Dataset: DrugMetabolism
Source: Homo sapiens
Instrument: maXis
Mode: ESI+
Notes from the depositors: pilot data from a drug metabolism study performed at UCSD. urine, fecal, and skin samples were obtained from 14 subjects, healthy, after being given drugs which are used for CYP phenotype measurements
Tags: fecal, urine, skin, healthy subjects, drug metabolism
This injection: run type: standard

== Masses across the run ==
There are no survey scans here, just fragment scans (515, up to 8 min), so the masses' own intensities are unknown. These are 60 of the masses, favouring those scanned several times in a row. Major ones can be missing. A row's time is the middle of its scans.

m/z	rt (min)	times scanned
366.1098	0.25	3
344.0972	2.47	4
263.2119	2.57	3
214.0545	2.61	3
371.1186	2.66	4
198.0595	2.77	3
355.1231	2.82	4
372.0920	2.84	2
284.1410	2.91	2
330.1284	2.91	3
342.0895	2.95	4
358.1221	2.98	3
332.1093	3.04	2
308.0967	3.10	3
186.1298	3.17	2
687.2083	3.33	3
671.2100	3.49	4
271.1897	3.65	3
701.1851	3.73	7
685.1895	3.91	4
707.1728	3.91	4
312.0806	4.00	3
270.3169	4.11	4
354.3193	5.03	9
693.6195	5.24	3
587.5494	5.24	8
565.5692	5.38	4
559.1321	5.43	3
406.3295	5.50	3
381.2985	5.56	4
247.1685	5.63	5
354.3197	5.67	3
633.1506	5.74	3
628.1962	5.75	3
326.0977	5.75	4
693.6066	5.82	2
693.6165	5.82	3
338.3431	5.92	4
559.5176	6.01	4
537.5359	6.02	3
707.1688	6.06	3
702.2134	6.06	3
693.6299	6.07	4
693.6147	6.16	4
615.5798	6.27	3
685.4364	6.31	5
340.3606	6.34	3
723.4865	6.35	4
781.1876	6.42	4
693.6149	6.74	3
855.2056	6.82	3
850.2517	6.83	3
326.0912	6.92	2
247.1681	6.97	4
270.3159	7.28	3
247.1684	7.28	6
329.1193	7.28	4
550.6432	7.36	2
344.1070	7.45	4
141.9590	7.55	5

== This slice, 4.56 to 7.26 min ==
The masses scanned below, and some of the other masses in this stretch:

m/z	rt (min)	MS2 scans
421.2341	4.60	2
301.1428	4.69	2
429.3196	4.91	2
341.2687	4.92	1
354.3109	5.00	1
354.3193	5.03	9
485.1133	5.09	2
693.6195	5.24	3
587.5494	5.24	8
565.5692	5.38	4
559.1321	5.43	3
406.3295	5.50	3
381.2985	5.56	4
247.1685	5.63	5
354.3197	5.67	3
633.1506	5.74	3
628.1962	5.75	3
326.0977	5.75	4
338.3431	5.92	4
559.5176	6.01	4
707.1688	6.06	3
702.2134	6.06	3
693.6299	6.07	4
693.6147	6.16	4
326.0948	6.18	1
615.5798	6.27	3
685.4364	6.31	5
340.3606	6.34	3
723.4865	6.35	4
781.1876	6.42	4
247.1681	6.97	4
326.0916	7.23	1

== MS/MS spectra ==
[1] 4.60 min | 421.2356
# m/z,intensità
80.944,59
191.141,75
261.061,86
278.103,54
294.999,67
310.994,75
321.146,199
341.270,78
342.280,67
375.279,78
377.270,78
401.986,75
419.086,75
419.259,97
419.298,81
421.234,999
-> Tentative composition C18H39NaO7P+. This scan alone may not settle the call.

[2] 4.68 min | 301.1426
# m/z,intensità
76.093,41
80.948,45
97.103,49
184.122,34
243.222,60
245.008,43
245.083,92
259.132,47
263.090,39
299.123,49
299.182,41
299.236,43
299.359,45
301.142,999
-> Tentative composition C16H22NaO4+. This scan alone may not settle the call.

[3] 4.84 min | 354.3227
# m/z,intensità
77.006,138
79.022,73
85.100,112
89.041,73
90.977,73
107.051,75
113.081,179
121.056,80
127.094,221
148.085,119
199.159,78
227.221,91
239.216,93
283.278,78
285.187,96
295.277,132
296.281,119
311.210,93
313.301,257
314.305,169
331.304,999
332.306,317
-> Fragments with one fitting formula: 85.100 C6H13+.

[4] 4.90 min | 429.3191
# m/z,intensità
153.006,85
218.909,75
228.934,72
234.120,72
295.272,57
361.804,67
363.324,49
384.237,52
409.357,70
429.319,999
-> Tentative composition C24H45O6+. This scan alone may not settle the call.

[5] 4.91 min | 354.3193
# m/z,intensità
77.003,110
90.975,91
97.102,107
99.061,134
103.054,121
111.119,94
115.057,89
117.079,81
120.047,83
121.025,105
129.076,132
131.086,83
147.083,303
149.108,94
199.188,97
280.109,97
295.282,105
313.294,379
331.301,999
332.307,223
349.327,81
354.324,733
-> Fragments with one fitting formula: 103.054 C8H7+, 97.102 C7H13+.

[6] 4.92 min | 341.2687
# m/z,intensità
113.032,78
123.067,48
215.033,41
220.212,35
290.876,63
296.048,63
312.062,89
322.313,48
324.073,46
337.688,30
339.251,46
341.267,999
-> Tentative composition C18H38NaO4+. This ion alone may not settle the call.

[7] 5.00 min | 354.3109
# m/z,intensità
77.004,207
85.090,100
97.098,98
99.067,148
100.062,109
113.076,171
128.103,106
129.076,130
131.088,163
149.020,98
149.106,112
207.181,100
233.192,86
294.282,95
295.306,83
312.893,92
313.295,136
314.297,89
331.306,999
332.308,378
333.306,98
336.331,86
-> Tentative composition C23H41NNa+. This ion alone may not settle the call. Some main peaks are unassigned, so the spectrum may be mixed.

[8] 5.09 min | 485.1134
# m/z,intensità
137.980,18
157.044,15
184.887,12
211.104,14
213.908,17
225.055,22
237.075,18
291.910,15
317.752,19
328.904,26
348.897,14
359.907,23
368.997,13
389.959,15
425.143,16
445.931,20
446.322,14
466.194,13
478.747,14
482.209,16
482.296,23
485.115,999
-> Tentative composition C23H21F3N2NaO3S+. This ion alone may not settle the call.

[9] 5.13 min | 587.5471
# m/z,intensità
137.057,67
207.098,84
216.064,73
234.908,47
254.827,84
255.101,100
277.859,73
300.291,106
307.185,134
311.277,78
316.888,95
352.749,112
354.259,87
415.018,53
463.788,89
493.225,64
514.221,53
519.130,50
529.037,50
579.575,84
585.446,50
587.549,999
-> Tentative composition C36H72N2NaO2+. This ion alone may not settle the call.

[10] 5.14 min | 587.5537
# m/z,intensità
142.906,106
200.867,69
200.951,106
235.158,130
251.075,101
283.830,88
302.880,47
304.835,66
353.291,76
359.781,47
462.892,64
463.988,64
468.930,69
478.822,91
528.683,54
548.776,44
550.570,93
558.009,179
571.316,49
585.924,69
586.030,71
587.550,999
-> Tentative composition C36H72N2NaO2+. This ion alone may not settle the call.

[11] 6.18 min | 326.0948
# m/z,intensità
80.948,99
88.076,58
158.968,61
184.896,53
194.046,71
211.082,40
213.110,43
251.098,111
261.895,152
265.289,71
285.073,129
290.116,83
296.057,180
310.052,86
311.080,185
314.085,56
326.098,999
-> Losses from the precursor: HCl to 290.116. Fragments with one fitting formula: 88.076 C4H10NO+.

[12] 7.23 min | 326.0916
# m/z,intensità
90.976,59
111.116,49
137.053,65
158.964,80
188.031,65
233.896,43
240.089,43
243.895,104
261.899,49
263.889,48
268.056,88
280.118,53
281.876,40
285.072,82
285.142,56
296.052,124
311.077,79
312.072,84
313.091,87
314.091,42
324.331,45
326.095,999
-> Losses from the precursor: C3H2O3 to 240.089. Fragments with one fitting formula: 111.116 C8H15+.

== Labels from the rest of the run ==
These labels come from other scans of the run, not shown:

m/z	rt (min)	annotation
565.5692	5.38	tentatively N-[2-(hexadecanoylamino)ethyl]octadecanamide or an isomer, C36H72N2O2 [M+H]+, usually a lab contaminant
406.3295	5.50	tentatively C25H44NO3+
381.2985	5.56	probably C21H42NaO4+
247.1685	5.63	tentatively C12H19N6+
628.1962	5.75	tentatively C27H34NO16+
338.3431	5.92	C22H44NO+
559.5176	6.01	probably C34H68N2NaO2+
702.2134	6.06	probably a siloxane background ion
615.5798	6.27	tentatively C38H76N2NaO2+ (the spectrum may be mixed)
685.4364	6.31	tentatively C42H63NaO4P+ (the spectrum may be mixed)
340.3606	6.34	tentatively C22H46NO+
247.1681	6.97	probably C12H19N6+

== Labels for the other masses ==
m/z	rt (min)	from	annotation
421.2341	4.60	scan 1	tentatively C18H39NaO7P+
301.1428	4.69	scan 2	tentatively C16H22NaO4+
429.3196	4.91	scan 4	tentatively C24H45O6+
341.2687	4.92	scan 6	tentatively C18H38NaO4+
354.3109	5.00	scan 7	tentatively C23H41NNa+ (the spectrum may be mixed)
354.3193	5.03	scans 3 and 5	unknown
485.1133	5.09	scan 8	tentatively C23H21F3N2NaO3S+
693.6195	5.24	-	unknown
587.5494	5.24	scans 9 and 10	tentatively C36H72N2NaO2+
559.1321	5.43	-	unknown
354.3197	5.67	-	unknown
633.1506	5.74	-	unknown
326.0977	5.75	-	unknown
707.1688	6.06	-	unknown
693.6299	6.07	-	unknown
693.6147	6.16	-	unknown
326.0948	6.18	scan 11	unknown
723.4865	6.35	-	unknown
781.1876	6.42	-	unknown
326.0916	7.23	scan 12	unknown